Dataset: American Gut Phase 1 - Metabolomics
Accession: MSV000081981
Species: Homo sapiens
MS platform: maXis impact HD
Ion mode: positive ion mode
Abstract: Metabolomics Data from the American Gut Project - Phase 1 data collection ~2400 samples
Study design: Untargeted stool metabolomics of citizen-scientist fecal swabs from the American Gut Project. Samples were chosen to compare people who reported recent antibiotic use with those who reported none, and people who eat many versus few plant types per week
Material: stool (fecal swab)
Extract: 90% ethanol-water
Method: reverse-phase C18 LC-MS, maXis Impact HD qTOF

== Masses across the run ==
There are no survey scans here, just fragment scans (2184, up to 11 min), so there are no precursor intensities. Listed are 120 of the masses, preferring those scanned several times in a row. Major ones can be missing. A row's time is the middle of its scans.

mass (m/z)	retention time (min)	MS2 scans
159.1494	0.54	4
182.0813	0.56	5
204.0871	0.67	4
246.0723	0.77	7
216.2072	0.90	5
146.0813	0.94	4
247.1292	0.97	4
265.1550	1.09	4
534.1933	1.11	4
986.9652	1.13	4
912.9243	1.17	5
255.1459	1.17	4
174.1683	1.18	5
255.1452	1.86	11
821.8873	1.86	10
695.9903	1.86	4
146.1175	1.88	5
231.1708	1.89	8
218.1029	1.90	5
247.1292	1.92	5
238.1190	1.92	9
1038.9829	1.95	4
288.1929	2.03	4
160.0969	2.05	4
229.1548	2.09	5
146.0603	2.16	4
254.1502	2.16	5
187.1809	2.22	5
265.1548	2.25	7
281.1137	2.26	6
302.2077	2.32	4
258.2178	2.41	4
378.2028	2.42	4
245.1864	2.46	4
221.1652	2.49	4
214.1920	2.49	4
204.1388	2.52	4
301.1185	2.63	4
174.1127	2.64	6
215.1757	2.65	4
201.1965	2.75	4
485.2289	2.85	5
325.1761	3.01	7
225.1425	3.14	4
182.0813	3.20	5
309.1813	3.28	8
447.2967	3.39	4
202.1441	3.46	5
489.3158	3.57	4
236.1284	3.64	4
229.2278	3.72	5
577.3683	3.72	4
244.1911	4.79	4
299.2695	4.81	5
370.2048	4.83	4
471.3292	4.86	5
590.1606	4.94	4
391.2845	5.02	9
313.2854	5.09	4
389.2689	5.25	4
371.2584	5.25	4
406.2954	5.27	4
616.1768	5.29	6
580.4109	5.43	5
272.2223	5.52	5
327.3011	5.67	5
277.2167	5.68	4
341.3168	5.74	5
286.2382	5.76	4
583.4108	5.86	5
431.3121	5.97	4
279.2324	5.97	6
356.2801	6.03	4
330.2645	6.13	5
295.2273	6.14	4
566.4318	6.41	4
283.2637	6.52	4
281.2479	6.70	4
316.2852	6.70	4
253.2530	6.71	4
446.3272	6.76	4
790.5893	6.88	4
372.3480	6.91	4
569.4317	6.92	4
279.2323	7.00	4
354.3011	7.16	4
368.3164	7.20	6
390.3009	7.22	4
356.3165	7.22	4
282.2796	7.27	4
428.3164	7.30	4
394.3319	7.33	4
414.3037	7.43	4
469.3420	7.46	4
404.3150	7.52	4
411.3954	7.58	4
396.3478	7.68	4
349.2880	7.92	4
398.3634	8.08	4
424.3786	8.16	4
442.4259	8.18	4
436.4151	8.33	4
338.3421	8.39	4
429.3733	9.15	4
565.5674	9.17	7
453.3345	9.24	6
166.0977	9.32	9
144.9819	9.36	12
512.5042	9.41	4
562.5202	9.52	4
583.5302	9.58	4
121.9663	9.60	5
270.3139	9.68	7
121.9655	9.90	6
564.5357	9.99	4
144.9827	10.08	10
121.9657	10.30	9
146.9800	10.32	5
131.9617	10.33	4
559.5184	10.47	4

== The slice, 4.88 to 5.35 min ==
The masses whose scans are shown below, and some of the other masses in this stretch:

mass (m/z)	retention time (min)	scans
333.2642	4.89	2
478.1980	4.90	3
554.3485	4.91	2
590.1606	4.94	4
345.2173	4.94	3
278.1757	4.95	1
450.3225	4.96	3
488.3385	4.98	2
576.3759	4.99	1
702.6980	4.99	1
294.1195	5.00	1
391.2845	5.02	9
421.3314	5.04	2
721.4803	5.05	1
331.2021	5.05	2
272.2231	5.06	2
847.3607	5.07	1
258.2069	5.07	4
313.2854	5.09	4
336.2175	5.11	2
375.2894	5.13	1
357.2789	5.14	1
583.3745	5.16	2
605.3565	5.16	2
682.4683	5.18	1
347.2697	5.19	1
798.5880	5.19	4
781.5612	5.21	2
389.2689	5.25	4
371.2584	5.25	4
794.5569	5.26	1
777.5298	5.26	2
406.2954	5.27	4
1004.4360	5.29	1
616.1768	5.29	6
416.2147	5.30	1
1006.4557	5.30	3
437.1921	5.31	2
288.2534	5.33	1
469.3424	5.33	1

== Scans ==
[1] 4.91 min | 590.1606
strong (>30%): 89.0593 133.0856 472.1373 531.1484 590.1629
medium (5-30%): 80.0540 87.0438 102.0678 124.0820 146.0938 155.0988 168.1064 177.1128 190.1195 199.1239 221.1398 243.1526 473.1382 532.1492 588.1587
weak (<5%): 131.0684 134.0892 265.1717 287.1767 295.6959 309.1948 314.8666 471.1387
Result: Fragments with one fitting formula: 133.0856 C6H13O3+, 89.0593 C4H9O2+, 87.0438 C4H7O2+. No confident formula. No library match.

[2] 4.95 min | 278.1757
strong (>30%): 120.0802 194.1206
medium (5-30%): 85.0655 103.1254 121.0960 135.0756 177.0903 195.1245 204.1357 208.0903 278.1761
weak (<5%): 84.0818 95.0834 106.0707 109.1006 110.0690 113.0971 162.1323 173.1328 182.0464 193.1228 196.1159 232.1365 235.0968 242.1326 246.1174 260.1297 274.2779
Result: Tentatively Phe-C7:0, CCCCCCC(=O)NC(Cc1ccccc1)C(=O)O or a related isomer (C16H23NO3, [M+H]+).
Fragment ions:
  278.1761 C16H24NO3+ precursor
  193.1228 C12H17O2+ loss of C4H7NO
  177.0903 C11H13O2+ loss of C5H11NO
  173.1328 C13H17+ loss of C3H7NO3
  120.0802 C8H10N+ loss of C8H14O3
  109.1006 C8H13+ loss of C8H11NO3
  85.0655 C5H9O+ loss of C11H15NO2

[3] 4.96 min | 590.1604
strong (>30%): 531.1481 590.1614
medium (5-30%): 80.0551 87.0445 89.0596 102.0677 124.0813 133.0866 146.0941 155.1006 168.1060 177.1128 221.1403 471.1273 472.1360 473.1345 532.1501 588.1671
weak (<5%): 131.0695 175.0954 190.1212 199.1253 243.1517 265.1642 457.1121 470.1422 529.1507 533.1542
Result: Fragments with one fitting formula: 89.0596 C4H9O2+, 87.0445 C4H7O2+. No confident formula. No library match.

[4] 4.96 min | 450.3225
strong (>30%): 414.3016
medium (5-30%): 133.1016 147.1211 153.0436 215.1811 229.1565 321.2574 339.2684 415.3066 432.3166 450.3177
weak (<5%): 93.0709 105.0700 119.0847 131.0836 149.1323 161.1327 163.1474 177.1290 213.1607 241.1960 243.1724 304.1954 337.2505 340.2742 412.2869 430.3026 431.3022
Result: Glycoursodeoxycholic acid, CC(CCC(=O)NCC(=O)O)C1CCC2C3C(O)CC4CC(O)CCC4(C)C3CCC12C or a close isomer (C26H43NO5, [M+H]+).
Fragment ions:
  450.3177 C26H44NO5+ precursor
  414.3016 C26H40NO3+ loss of 2 H2O
  339.2684 C24H35O+
  321.2574 C24H33+
  161.1327 C12H17+
  149.1323 C11H17+
  133.1016 C10H13+
  119.0847 C9H11+

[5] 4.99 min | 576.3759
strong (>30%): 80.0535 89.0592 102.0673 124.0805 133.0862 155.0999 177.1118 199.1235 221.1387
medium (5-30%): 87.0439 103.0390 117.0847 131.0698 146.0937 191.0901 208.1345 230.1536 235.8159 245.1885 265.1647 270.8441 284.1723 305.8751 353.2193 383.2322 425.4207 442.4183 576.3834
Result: Fragments with one fitting formula: 133.0862 C6H13O3+, 103.0390 C4H7O3+, 89.0592 C4H9O2+, 87.0439 C4H7O2+. No confident formula. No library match.

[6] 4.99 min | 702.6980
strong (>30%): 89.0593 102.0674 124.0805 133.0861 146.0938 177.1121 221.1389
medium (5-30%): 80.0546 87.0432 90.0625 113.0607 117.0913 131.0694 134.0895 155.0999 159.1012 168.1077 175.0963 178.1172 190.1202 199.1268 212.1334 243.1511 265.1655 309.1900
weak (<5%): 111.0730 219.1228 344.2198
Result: Fragments with one fitting formula: 159.1012 C8H15O3+, 133.0861 C6H13O3+, 117.0913 C6H13O2+, 89.0593 C4H9O2+. No confident formula. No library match.

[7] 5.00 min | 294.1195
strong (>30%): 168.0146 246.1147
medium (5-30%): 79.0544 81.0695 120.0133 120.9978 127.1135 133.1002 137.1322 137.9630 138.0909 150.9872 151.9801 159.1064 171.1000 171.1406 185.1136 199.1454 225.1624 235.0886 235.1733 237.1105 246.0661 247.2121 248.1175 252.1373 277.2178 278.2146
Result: Neutral losses: CH4S to 246.1147. Fragments with one fitting formula: 138.0909 C8H12NO+, 81.0695 C6H9+, 79.0544 C6H7+. No confident formula. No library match.

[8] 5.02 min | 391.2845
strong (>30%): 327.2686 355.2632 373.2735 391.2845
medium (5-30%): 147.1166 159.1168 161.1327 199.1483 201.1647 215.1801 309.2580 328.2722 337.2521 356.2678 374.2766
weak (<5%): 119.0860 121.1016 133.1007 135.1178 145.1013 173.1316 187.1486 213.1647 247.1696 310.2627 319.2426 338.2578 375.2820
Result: Tentative: 12-Ketolithocholic acid (C24H38O4, [M+H]+), CC(CCC(=O)O)C1CCC2C3CCC4CC(O)CCC4(C)C3CC(=O)C12C, or a close isomer.
Fragment ions:
  391.2845 C24H39O4+ precursor
  373.2735 C24H37O3+ loss of H2O
  355.2632 C24H35O2+ loss of 2 H2O
  337.2521 C24H33O+ loss of 3 H2O
  327.2686 C23H35O+ loss of CH2O2 + H2O
  319.2426 C24H31+
  309.2580 C23H33+
  247.1696 C16H23O2+ loss of C8H16O2
  215.1801 C16H23+ loss of C8H16O4
  213.1647 C16H21+ loss of C8H18O4
  201.1647 C15H21+ loss of C9H18O4
  199.1483 C15H19+ loss of C9H20O4
  187.1486 C14H19+
  173.1316 C13H17+
  161.1327 C12H17+
  159.1168 C12H15+
  147.1166 C11H15+
  145.1013 C11H13+
  135.1178 C10H15+
  133.1007 C10H13+
  121.1016 C9H13+
  119.0860 C9H11+

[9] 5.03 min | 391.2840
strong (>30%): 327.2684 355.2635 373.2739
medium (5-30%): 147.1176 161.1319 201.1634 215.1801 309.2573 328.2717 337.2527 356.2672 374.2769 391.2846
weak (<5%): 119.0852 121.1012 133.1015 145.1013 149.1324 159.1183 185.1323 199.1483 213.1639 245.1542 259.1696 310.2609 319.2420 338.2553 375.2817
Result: The ion is C24H39O4+.
Fragment ions:
  391.2846 C24H39O4+ precursor
  373.2739 C24H37O3+ loss of H2O
  355.2635 C24H35O2+ loss of 2 H2O
  337.2527 C24H33O+ loss of 3 H2O
  327.2684 C23H35O+ loss of CH2O2 + H2O
  319.2420 C24H31+
  309.2573 C23H33+
  215.1801 C16H23+ loss of C8H16O4
  213.1639 C16H21+ loss of C8H18O4
  201.1634 C15H21+ loss of C9H18O4
  199.1483 C15H19+ loss of C9H20O4
  161.1319 C12H17+
  147.1176 C11H15+
  133.1015 C10H13+
  121.1012 C9H13+

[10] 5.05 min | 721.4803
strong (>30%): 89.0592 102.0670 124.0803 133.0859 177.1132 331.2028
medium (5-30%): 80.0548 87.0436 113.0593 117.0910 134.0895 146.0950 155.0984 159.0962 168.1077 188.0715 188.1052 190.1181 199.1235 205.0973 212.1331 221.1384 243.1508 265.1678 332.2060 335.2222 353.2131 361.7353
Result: Fragments with one fitting formula: 133.0859 C6H13O3+, 117.0910 C6H13O2+, 113.0593 C6H9O2+, 89.0592 C4H9O2+, 87.0436 C4H7O2+. No confident formula. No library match.

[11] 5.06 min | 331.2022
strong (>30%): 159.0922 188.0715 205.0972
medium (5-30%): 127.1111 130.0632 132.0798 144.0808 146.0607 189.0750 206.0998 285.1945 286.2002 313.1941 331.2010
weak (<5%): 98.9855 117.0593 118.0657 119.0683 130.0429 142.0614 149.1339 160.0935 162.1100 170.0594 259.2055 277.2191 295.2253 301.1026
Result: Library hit: Trp-C8:0; C19H26N2O3; [M+H]+; C(c1c[nH]c2ccccc12)C(NC(=O)CCCCCCC)C(=O)O.
Fragment ions:
  331.2010 C19H27N2O3+ precursor
  205.0972 C11H13N2O2+ from *NC(Cc1c[nH]c2ccccc12)C(=O)O
  188.0715 C11H10NO2+ from *C(Cc1c[nH]c2ccccc12)C(=O)O
  170.0594 C11H8NO+ loss of C8H19NO2
  159.0922 C10H11N2+ tryptophan immonium
  146.0607 C9H8NO+ loss of C10H19NO2
  144.0808 C10H10N+ loss of C9H17NO3
  132.0798 C9H10N+ from *Cc1c[nH]c2ccccc12
  127.1111 C8H15O+ from *C(=O)CCCCCCC
  118.0657 C8H8N+ from *c1c[nH]c2ccccc12

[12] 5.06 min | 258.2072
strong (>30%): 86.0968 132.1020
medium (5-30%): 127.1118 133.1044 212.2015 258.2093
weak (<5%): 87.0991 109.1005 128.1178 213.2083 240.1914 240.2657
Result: C14H28NO3+; most likely C14H27NO3 as [M+H]+. No structure assigned.
Structure candidates for C14H27NO3 [M+H]+, most likely first:
  Leu-C8:0, CCCCCCCC(=O)NC(CC(C)C)C(=O)O, p=14%
  3-methyl-2-(octanoylamino)pentanoic acid, CCCCCCCC(=O)NC(C(=O)O)C(C)CC (in silico), p=6%
  something else, p=80%
Fragment ions:
  258.2093 C14H28NO3+ precursor
  212.2015 C13H26NO+ loss of CH2O2
  132.1020 C6H14NO2+ loss of C8H14O
  127.1118 C8H15O+ loss of C6H13NO2
  86.0968 C5H12N+ loss of C9H16O3

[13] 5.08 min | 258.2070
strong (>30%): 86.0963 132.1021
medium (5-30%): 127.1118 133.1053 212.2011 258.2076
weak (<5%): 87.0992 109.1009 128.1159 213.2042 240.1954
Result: C14H28NO3+; most likely C14H27NO3 as [M+H]+. No structure assigned.
Structure candidates for C14H27NO3 [M+H]+, most likely first:
  Leu-C8:0, CCCCCCCC(=O)NC(CC(C)C)C(=O)O, p=14%
  3-methyl-2-(octanoylamino)pentanoic acid, CCCCCCCC(=O)NC(C(=O)O)C(C)CC (in silico), p=6%
  something else, p=80%
Fragment ions:
  258.2076 C14H28NO3+ precursor
  212.2011 C13H26NO+ loss of CH2O2
  132.1021 C6H14NO2+ loss of C8H14O
  127.1118 C8H15O+ loss of C6H13NO2
  86.0963 C5H12N+ loss of C9H16O3

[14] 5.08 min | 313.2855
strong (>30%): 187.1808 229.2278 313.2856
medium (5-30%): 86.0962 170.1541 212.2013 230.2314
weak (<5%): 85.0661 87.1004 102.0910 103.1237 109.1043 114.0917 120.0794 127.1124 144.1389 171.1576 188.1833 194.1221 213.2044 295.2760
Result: C18H37N2O2+; most likely C18H36N2O2 as [M+H]+. No structure assigned.
Structure candidates for C18H36N2O2 [M+H]+, most likely first:
  CCCCCCCC(=O)NCCCCCNC(=O)CCCC (in silico), p=14%
  CC(C)CCCCC(=O)NCCCCCNC(=O)CC(C)C (in silico), p=6%
  something else, p=80%
Fragment ions:
  313.2856 C18H37N2O2+ precursor
  229.2278 C13H29N2O+ loss of C5H8O
  212.2013 C13H26NO+ loss of C5H11NO
  187.1808 C10H23N2O+ loss of C8H14O
  170.1541 C10H20NO+ loss of C8H17NO
  127.1124 C8H15O+ loss of C10H22N2O
  103.1237 C5H15N2+
  86.0962 C5H12N+

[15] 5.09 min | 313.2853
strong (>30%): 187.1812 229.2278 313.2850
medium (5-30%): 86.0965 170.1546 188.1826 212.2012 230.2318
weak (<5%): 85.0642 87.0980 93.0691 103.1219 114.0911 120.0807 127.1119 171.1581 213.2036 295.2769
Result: C18H37N2O2+; most likely C18H36N2O2 as [M+H]+. No structure assigned.
Structure candidates for C18H36N2O2 [M+H]+, most likely first:
  CCCCCCCC(=O)NCCCCCNC(=O)CCCC (in silico), p=14%
  CC(C)CCCCC(=O)NCCCCCNC(=O)CC(C)C (in silico), p=6%
  something else, p=80%
Fragment ions:
  313.2850 C18H37N2O2+ precursor
  229.2278 C13H29N2O+ loss of C5H8O
  212.2012 C13H26NO+ loss of C5H11NO
  187.1812 C10H23N2O+ loss of C8H14O
  170.1546 C10H20NO+ loss of C8H17NO
  127.1119 C8H15O+ loss of C10H22N2O
  86.0965 C5H12N+

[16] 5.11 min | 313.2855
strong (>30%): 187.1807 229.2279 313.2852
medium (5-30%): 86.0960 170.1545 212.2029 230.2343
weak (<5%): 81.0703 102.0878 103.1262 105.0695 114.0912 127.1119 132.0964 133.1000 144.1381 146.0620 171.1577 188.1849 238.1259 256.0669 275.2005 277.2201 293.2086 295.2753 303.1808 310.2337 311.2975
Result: C18H37N2O2+; most likely C18H36N2O2 as [M+H]+. No structure assigned.
Structure candidates for C18H36N2O2 [M+H]+, most likely first:
  CCCCCCCC(=O)NCCCCCNC(=O)CCCC (in silico), p=14%
  CC(C)CCCCC(=O)NCCCCCNC(=O)CC(C)C (in silico), p=6%
  something else, p=80%
Fragment ions:
  313.2852 C18H37N2O2+ precursor
  295.2753 C18H35N2O+ loss of H2O
  229.2279 C13H29N2O+ loss of C5H8O
  187.1807 C10H23N2O+ loss of C8H14O
  170.1545 C10H20NO+ loss of C8H17NO
  127.1119 C8H15O+ loss of C10H22N2O
  114.0912 C6H12NO+ loss of C12H25NO
  86.0960 C5H12N+

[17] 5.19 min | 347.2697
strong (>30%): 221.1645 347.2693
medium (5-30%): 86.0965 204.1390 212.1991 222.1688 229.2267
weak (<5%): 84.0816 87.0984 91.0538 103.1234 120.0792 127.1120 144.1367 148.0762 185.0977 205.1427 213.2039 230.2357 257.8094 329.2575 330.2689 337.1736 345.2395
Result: C21H35N2O2+; most likely C21H34N2O2 as [M+H]+. No structure assigned.
Fragment ions:
  347.2693 C21H35N2O2+ precursor
  229.2267 C13H29N2O+ loss of C8H6O
  221.1645 C13H21N2O+ loss of C8H14O
  204.1390 C13H18NO+ loss of C8H17NO
  91.0538 C7H7+
  86.0965 C5H12N+

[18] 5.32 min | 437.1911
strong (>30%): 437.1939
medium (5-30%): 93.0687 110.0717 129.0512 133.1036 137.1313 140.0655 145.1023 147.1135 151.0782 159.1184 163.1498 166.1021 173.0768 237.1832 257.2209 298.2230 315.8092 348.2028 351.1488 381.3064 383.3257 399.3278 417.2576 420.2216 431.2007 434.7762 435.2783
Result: Fragments with one fitting formula: 110.0717 C5H8N3+. No confident formula. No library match.

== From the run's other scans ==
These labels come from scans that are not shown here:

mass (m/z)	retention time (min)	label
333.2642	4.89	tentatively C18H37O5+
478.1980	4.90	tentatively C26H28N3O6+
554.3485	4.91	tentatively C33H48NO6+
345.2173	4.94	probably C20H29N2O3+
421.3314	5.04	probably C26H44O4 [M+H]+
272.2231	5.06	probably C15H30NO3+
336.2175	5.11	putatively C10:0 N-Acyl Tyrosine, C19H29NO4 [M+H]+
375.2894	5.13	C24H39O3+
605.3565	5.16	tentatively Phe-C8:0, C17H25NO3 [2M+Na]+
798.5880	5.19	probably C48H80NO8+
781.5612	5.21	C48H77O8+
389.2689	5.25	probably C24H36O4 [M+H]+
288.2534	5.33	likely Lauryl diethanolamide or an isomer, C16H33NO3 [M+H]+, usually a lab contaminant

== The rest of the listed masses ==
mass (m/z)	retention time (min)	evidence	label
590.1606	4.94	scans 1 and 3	unknown
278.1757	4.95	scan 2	tentatively Phe-C7:0 or an isomer, C16H23NO3 [M+H]+
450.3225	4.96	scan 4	Glycoursodeoxycholic acid or an isomer, C26H43NO5 [M+H]+
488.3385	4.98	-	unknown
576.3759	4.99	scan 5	unknown
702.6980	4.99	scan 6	unknown
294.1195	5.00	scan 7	unknown
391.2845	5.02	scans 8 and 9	tentatively 12-Ketolithocholic acid or an isomer, C24H38O4 [M+H]+
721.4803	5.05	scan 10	unknown
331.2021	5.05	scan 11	putatively Trp-C8:0, C19H26N2O3 [M+H]+
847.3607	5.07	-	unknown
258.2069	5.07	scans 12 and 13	probably C14H27NO3 [M+H]+
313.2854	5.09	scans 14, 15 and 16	probably C18H36N2O2 [M+H]+
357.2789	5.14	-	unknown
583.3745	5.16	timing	probably [2M+H]+ of the molecule that gives 605.3565 (tentatively Phe-C8:0)
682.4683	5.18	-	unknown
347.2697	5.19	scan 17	probably C21H34N2O2 [M+H]+
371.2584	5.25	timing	probably [M+H-H2O]+ of the molecule that gives 389.2689 (C24H36O4)
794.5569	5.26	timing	probably [2M+NH4]+ of the molecule that gives 389.2689 (C24H36O4)
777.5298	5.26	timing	probably [2M+H]+ of the molecule that gives 389.2689 (C24H36O4)
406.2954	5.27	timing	probably [M+NH4]+ of the molecule that gives 389.2689 (C24H36O4)
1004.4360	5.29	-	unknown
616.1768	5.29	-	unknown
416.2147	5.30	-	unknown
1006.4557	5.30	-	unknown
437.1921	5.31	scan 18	unknown
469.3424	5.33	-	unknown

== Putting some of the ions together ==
- At 5.16 min, 2 masses probably come from one molecule, tentatively Phe-C8:0 (C17H25NO3): 605.3565 [2M+Na]+ and 583.3745 [2M+H]+.
- At 5.25 min, 5 masses probably come from one molecule, C24H36O4: 389.2689 [M+H]+, 406.2954 [M+NH4]+, 371.2584 [M+H-H2O]+, 777.5298 [2M+H]+ and 794.5569 [2M+NH4]+.